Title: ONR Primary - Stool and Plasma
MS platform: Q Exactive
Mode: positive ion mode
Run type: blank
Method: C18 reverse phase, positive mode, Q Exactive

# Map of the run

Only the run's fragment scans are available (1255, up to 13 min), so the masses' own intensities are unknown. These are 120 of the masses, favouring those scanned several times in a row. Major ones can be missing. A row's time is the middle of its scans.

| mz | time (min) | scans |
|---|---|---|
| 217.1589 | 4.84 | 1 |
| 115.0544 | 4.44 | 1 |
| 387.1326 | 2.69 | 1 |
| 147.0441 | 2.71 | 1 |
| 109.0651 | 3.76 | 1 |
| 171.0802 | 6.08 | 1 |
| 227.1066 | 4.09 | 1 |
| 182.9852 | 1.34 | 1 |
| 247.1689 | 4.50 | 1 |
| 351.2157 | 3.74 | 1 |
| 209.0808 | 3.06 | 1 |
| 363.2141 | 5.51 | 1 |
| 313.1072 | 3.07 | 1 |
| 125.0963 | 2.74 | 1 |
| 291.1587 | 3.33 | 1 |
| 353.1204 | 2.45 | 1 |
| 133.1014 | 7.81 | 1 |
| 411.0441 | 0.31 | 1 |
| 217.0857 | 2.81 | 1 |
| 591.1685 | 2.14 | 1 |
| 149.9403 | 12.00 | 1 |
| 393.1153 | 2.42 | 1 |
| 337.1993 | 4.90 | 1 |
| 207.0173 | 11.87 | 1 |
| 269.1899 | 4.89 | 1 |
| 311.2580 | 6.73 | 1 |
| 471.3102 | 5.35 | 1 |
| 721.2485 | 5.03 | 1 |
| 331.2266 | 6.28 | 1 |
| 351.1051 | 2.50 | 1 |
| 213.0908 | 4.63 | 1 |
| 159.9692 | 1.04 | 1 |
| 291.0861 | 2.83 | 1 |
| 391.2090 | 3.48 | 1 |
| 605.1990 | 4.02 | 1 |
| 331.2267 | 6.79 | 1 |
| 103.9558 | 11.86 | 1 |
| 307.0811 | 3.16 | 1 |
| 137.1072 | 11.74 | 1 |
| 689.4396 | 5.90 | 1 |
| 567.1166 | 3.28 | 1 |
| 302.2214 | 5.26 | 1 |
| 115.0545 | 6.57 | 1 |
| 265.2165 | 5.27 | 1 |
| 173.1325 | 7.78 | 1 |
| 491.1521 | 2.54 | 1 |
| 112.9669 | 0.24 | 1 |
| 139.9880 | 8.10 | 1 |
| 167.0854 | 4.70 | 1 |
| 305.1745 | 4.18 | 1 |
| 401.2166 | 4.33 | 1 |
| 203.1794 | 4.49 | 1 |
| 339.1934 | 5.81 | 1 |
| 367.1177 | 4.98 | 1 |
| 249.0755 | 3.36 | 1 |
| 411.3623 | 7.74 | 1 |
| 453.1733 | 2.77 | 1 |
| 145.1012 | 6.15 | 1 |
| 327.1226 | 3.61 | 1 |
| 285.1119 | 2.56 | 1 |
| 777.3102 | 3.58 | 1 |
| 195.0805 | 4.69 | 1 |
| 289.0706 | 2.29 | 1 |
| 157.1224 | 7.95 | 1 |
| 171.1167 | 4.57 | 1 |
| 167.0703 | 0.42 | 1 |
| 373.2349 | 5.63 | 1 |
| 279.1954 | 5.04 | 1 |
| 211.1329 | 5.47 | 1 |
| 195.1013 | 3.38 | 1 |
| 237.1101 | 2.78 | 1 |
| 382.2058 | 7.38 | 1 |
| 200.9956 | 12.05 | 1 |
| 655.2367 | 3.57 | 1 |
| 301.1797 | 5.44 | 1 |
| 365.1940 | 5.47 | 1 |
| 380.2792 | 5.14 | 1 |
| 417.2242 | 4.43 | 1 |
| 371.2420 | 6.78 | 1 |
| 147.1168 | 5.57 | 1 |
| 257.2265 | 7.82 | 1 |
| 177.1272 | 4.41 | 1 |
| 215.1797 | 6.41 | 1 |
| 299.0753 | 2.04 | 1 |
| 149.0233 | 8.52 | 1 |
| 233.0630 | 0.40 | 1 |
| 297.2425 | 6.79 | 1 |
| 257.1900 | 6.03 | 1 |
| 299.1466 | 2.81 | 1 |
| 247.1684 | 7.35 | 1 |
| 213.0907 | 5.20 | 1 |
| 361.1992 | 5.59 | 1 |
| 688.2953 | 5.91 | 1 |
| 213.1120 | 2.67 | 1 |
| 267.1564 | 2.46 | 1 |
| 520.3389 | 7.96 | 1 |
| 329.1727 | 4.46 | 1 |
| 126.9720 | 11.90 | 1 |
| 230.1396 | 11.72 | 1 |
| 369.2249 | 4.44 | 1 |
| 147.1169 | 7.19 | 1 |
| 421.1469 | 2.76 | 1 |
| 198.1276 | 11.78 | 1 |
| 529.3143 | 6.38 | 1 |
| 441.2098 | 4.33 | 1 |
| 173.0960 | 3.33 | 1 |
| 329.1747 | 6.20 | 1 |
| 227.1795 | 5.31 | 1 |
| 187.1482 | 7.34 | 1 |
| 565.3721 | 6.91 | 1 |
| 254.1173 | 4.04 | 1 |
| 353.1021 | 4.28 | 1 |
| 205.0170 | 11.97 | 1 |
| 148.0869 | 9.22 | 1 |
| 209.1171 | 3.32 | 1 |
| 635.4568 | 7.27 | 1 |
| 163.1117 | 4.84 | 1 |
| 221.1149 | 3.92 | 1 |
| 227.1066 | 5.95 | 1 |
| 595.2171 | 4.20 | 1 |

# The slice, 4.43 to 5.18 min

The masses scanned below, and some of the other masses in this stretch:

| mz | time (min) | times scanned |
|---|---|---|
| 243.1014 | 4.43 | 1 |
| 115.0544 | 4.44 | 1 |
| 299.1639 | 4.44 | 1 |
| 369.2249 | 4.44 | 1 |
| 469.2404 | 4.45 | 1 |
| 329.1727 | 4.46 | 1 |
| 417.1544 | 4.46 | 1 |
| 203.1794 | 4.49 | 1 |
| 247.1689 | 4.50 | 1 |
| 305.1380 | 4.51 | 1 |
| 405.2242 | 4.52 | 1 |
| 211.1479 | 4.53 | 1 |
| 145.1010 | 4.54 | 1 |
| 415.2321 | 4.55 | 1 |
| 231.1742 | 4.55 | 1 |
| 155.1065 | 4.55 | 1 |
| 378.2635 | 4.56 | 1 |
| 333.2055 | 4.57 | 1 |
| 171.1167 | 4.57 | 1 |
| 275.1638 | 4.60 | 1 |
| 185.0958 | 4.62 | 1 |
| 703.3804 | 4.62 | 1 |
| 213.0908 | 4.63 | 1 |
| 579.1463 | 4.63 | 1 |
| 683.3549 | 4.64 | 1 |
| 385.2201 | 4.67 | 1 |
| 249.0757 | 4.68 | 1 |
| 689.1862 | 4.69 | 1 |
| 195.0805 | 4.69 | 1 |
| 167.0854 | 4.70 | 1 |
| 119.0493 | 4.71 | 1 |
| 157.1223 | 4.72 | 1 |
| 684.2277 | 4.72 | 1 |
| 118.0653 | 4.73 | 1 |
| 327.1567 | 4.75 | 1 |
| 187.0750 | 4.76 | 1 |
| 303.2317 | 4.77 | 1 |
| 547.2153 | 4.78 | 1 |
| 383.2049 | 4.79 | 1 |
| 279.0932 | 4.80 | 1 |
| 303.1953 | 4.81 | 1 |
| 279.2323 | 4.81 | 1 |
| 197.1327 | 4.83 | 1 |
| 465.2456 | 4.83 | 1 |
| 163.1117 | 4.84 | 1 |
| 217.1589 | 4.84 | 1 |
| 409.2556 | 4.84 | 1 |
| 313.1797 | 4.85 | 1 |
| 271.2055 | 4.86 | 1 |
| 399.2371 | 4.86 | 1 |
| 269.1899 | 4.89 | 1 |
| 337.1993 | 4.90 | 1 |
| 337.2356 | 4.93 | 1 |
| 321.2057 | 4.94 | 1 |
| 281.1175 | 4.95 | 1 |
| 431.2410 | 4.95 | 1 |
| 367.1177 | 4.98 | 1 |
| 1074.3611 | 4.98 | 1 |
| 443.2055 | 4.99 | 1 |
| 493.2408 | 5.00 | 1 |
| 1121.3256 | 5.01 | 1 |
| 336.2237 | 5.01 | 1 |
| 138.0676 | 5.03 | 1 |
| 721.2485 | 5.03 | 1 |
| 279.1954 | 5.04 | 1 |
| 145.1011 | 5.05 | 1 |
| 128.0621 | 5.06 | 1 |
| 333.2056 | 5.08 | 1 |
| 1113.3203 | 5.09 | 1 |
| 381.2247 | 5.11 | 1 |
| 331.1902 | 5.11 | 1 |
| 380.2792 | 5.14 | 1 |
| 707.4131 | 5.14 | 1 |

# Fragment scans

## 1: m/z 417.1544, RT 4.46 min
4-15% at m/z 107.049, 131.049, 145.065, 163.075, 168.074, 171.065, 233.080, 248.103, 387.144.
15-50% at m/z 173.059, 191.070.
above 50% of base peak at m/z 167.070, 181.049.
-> The ion is C22H25O8+.
Annotated peaks: 387.144: C21H23O7+ (loss of CH2O); 233.080: C13H13O4+; 191.070: C11H11O3+; 181.049: C9H9O4+; 173.059: C11H9O2+; 171.065: C8H11O4+; 167.070: C9H11O3+; 163.075: C10H11O2+; 145.065: C10H9O+; 131.049: C9H7O+; 107.049: C7H7O+

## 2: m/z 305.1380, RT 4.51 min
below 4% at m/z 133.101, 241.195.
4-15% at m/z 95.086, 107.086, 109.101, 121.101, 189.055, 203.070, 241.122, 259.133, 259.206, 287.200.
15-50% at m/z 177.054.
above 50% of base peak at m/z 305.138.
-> C17H21O5+; most likely C17H20O5 as [M+H]+. No structure assigned.
Possible structures for C17H20O5 [M+H]+ (probability): CC1(C(=O)O)CCCC2(C)c3ccc(O)c(O)c3C(=O)CC12 (in silico): 7%; CC1(C(=O)O)CCCC2(C)c3cc(O)c(O)cc3C(=O)CC12 (in silico): 5%; none of these: 88%
Annotated peaks: 305.138: C17H21O5+ (precursor); 259.133: C16H19O3+ (loss of CH2O2); 241.122: C16H17O2+ (loss of CH2O2 + H2O); 203.070: C12H11O3+; 189.055: C11H9O3+; 177.054: C10H9O3+; 133.101: C10H13+; 121.101: C9H13+; 109.101: C8H13+; 107.086: C8H11+; 95.086: C7H11+

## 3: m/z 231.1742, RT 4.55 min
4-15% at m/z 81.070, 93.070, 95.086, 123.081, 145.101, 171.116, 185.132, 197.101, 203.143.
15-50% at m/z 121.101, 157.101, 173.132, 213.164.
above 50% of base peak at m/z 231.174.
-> The ion is C16H23O+.
Annotated peaks: 231.174: C16H23O+ (precursor); 213.164: C16H21+ (loss of H2O); 203.143: C14H19O+ (loss of C2H4); 185.132: C14H17+ (loss of C2H6O); 173.132: C13H17+ (loss of C3H6O); 171.116: C13H15+ (loss of C3H8O); 157.101: C12H13+ (loss of C4H10O); 145.101: C11H13+ (loss of C5H10O); 123.081: C8H11O+; 121.101: C9H13+; 95.086: C7H11+; 93.070: C7H9+; 81.070: C6H9+

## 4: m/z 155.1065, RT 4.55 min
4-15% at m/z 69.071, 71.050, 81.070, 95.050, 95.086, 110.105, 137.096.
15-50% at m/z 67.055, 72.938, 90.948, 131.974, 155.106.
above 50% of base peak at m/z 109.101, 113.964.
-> C9H15O2+; most likely C9H14O2 as [M+H]+. No structure assigned.

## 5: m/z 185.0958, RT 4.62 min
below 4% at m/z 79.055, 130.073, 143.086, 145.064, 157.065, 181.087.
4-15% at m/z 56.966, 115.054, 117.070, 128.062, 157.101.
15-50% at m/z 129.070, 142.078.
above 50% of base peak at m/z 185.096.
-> The ion is C13H13O+.
Annotated peaks: 185.096: C13H13O+ (precursor); 157.101: C12H13+ (loss of CO); 157.065: C11H9O+ (loss of C2H4); 145.064: C10H9O+ (loss of C3H4); 143.086: C11H11+ (loss of C2H2O); 142.078: C11H10+•; 129.070: C10H9+ (loss of C3H4O); 128.062: C10H8+•; 117.070: C9H9+ (loss of C4H4O); 115.054: C9H7+ (loss of C4H6O); 79.055: C6H7+

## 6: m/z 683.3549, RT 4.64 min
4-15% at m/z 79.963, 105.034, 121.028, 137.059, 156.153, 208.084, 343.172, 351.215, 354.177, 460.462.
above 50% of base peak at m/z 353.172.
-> Tentative composition C40H52NaO8+.
Annotated peaks: 353.172: C20H26NaO4+; 351.215: C18H32NaO5+; 137.059: C8H9O2+; 121.028: C7H5O2+; 105.034: C7H5O+

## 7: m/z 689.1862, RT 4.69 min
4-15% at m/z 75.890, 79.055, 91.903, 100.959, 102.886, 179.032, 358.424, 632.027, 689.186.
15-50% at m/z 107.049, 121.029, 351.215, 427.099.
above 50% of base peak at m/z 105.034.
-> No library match. No formula scored well. Low-mass fragments fit 107.049 C7H7O+, 79.055 C6H7+.

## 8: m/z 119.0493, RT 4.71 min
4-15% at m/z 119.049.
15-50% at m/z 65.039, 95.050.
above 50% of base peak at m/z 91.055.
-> Tentative composition C8H7O+. May be an in-source fragment.
Annotated peaks: 119.049: C8H7O+ (precursor); 91.055: C7H7+ (loss of CO); 65.039: C5H5+ (loss of C3H2O)

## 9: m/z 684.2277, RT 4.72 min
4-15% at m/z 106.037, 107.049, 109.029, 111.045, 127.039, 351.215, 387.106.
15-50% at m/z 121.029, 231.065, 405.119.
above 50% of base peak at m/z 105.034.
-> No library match. No formula scored well. Low-mass fragments fit 127.039 C6H7O3+, 111.045 C6H7O2+, 109.029 C6H5O2+, 107.049 C7H7O+.

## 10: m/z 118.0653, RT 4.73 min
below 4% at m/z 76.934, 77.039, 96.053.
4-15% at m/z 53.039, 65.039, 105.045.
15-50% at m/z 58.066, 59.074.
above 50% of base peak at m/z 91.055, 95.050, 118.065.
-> The ion is C8H8N+.

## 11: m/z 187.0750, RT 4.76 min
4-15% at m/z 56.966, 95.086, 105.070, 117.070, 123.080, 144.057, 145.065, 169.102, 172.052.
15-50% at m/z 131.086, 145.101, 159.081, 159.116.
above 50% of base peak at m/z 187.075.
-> The ion is C12H11O2+.

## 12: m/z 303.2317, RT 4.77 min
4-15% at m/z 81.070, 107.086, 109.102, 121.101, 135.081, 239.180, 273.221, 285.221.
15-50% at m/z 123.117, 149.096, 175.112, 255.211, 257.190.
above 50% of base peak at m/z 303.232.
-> The ion is C20H31O2+.
Annotated peaks: 303.232: C20H31O2+ (precursor); 285.221: C20H29O+ (loss of H2O); 273.221: C19H29O+ (loss of CH2O); 257.190: C18H25O+ (loss of C2H6O); 255.211: C19H27+ (loss of CH4O2); 239.180: C18H23+; 175.112: C12H15O+; 149.096: C10H13O+; 135.081: C9H11O+; 123.117: C9H15+; 121.101: C9H13+; 109.102: C8H13+; 107.086: C8H11+; 81.070: C6H9+

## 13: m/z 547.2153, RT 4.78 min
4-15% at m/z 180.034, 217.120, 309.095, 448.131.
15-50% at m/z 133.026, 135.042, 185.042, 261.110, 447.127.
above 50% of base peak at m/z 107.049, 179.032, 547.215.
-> Tentative composition C26H36NaO11+.
Annotated peaks: 547.215: C26H36NaO11+ (precursor); 447.127: C20H24NaO10+; 309.095: C13H18NaO7+; 261.110: C13H18NaO4+; 217.120: C12H18NaO2+; 185.042: C6H10NaO5+; 179.032: C7H8NaO4+; 135.042: C6H8NaO2+; 133.026: C6H6NaO2+; 107.049: C7H7O+

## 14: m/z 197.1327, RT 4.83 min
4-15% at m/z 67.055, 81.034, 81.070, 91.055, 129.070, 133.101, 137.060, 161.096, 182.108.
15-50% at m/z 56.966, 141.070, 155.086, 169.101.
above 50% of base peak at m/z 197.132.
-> The ion is C15H17+.
Annotated peaks: 197.132: C15H17+ (precursor); 182.108: C14H14+•; 169.101: C13H13+ (loss of C2H4); 155.086: C12H11+ (loss of C3H6); 141.070: C11H9+ (loss of C4H8); 133.101: C10H13+ (loss of C5H4); 129.070: C10H9+ (loss of C5H8); 91.055: C7H7+; 81.070: C6H9+; 67.055: C5H7+

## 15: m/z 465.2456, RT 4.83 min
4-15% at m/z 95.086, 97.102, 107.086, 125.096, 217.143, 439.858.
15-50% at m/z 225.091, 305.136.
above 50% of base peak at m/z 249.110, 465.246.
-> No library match. Ranked ion formulas (unconfirmed): C23H38NaO8+ 0.54. If right, neutral C23H38O8, [M+Na]+. If C23H38NaO8+: fragment formulas: 305.136 C15H22NaO5+, 249.110 C12H18NaO4+, 225.091 C15H13O2+, 217.143 C11H21O4+, 125.096 C8H13O+, 107.086 C8H11+, 97.102 C7H13+, 95.086 C7H11+.

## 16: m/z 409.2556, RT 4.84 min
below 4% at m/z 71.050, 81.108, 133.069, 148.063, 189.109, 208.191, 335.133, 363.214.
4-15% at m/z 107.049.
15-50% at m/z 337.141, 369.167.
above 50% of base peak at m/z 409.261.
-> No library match. No formula scored well. Neutral losses: C2H6O to 363.214. Low-mass fragments fit 107.049 C7H7O+, 71.050 C4H7O+.

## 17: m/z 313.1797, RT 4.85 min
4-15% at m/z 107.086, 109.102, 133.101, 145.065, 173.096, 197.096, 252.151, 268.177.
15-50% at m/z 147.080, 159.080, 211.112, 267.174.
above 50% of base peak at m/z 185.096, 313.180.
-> Level 3: related to the [M+H-H2O]+ ion of 7-hydroxy-1,4a-dimethyl-9-oxo-7-propan-2-yl-2,3,4,4b,5,6,10,10a-octahydrophenanthrene-1-carboxylic acid, CC(C)C1(O)C=C2C(=O)CC3C(C)(C(=O)O)CCCC3(C)C2CC1, with -H4 (-4.0313 Da). Ion formula C20H25O3+. The formula is firmer than the structure.
Annotated peaks: 313.180: C20H25O3+ (precursor); 267.174: C19H23O+ (loss of CH2O2); 211.112: C15H15O+; 197.096: C14H13O+; 185.096: C13H13O+; 159.080: C11H11O+; 147.080: C10H11O+; 145.065: C10H9O+; 133.101: C10H13+; 109.102: C8H13+; 107.086: C8H11+

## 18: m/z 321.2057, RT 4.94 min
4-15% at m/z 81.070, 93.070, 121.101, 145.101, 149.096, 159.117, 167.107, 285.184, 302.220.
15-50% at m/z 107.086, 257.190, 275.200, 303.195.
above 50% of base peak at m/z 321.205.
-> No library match. No formula scored well. Neutral losses: H2O to 303.195, CH2O2 to 275.200, CH2O2 + H2O to 257.190. Low-mass fragments fit 159.117 C12H15+, 149.096 C10H13O+, 145.101 C11H13+, 121.101 C9H13+, 107.086 C8H11+, 93.070 C7H9+, 81.070 C6H9+.

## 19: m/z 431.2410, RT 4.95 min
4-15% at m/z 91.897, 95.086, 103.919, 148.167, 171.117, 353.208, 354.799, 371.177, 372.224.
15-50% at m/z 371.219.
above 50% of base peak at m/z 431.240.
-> The ion is C23H36NaO6+.
Annotated peaks: 431.240: C23H36NaO6+ (precursor); 371.219: C21H32NaO4+ (loss of C2H4O2); 353.208: C21H30NaO3+ (loss of C2H6O3); 171.117: C13H15+; 95.086: C7H11+

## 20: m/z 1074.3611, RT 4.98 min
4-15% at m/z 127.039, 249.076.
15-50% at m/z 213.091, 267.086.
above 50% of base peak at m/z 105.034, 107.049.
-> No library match. No formula scored well. Low-mass fragments fit 127.039 C6H7O3+, 107.049 C7H7O+.

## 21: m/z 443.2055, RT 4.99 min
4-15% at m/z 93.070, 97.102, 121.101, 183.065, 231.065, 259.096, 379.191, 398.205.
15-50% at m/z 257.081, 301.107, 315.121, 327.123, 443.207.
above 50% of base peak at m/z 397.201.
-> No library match. No formula scored well. Neutral losses: CH2O2 to 397.201. Low-mass fragments fit 121.101 C9H13+, 97.102 C7H13+, 93.070 C7H9+.

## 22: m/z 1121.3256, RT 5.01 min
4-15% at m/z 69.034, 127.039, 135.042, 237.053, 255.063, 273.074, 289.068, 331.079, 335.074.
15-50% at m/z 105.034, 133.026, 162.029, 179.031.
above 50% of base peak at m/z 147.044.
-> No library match. No formula scored well. Low-mass fragments fit 127.039 C6H7O3+, 69.034 C4H5O+.

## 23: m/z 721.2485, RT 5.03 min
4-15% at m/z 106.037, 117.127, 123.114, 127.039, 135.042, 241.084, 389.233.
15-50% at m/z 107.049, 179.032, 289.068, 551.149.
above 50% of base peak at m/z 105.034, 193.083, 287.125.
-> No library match. Ranked ion formulas (unconfirmed): C37H38N4NaO10+ 0.08. Low-mass fragments fit 127.039 C6H7O3+, 117.127 C7H17O+, 107.049 C7H7O+.

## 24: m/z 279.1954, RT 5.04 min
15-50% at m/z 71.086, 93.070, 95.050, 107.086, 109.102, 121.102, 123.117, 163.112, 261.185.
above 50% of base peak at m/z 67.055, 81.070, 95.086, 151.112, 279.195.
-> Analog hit: FA 18:3;O | [M+H]+ | delta -16.0313 | -CH4. Formula C17H26O3, [M+H]+. The formula is firmer than the structure.
Annotated peaks: 279.195: C17H27O3+ (precursor); 261.185: C17H25O2+ (loss of H2O); 163.112: C11H15O+; 151.112: C10H15O+; 123.117: C9H15+; 121.102: C9H13+; 109.102: C8H13+; 107.086: C8H11+; 95.086: C7H11+; 95.050: C6H7O+; 93.070: C7H9+; 81.070: C6H9+; 71.086: C5H11+; 67.055: C5H7+

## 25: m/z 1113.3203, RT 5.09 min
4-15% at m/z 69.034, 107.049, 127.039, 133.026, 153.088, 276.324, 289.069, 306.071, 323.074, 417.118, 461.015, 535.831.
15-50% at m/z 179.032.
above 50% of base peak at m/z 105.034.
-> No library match. No formula scored well. Low-mass fragments fit 127.039 C6H7O3+, 107.049 C7H7O+.

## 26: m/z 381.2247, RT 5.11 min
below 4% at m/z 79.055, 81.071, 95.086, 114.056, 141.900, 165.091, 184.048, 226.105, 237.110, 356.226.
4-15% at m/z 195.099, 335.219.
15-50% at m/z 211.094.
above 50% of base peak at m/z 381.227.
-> Tentative composition C19H34NaO6+.
Annotated peaks: 381.227: C19H34NaO6+ (precursor); 335.219: C18H32NaO4+ (loss of CH2O2); 237.110: C11H18NaO4+; 211.094: C9H16NaO4+; 195.099: C9H16NaO3+; 165.091: C10H13O2+; 95.086: C7H11+; 81.071: C6H9+; 79.055: C6H7+

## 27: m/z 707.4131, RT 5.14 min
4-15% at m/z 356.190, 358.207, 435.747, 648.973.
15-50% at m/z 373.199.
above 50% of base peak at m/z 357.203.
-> Tentative composition C40H60NaO9+.
Annotated peaks: 373.199: C20H30NaO5+; 357.203: C20H30NaO4+

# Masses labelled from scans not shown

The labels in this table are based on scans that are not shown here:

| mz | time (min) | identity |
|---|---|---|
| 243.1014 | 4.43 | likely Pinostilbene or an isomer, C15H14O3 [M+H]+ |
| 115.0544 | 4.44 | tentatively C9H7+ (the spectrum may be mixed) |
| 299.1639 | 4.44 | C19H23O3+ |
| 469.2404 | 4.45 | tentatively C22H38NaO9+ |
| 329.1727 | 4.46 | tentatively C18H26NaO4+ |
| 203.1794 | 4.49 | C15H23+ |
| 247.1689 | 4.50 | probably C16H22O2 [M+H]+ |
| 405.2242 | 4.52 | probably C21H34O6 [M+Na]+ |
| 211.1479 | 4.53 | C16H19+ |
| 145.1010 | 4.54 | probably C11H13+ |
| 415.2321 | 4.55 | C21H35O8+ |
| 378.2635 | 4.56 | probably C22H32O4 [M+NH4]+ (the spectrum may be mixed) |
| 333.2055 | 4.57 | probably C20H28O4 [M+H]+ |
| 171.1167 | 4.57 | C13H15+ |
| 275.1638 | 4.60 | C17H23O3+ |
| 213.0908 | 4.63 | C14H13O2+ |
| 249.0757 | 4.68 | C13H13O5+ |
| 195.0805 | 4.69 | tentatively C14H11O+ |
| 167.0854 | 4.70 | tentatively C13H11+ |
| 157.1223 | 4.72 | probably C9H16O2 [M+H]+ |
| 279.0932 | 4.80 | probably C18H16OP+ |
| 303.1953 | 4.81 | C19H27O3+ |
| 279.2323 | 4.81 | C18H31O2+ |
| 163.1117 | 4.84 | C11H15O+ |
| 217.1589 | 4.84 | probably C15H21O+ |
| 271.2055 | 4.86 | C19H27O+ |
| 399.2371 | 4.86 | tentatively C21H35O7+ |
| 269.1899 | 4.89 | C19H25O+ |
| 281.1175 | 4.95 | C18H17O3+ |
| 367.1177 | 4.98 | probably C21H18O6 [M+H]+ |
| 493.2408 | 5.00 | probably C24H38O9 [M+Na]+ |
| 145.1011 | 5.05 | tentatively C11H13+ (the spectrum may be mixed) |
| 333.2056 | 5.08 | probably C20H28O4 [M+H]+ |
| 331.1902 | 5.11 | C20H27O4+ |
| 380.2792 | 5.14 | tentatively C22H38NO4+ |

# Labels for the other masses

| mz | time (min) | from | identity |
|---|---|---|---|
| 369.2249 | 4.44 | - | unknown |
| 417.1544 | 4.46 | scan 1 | C22H25O8+ |
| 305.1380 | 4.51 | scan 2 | probably C17H20O5 [M+H]+ |
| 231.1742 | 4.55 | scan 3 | C16H23O+ |
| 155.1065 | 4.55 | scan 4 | probably C9H14O2 [M+H]+ |
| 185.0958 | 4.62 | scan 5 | C13H13O+ |
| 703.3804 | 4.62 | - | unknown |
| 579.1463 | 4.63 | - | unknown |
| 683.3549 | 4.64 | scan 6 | tentatively C40H52NaO8+ |
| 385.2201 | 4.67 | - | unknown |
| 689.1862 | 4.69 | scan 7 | unknown |
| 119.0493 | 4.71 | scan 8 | tentatively C8H7O+ |
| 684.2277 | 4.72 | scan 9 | unknown |
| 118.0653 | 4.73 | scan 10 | probably C8H8N+ |
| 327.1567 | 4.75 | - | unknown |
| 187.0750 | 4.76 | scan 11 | probably C12H11O2+ |
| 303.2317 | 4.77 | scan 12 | C20H31O2+ |
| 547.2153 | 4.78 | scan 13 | tentatively C26H36NaO11+ |
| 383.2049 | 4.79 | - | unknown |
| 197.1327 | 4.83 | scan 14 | C15H17+ |
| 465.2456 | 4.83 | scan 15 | unknown |
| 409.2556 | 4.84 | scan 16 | unknown |
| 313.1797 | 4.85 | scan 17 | C20H25O3+ |
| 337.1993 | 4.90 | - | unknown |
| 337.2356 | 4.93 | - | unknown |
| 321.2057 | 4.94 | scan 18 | unknown |
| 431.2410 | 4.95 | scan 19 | C23H36NaO6+ |
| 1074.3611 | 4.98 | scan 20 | unknown |
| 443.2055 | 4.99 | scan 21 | unknown |
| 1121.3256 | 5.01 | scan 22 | unknown |
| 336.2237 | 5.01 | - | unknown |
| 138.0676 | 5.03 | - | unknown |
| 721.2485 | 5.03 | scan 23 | unknown |
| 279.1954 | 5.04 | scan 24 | probably C17H26O3 [M+H]+ |
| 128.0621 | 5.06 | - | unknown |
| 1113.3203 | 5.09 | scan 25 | unknown |
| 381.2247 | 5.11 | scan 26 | tentatively C19H34NaO6+ |
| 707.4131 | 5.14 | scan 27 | tentatively C40H60NaO9+ |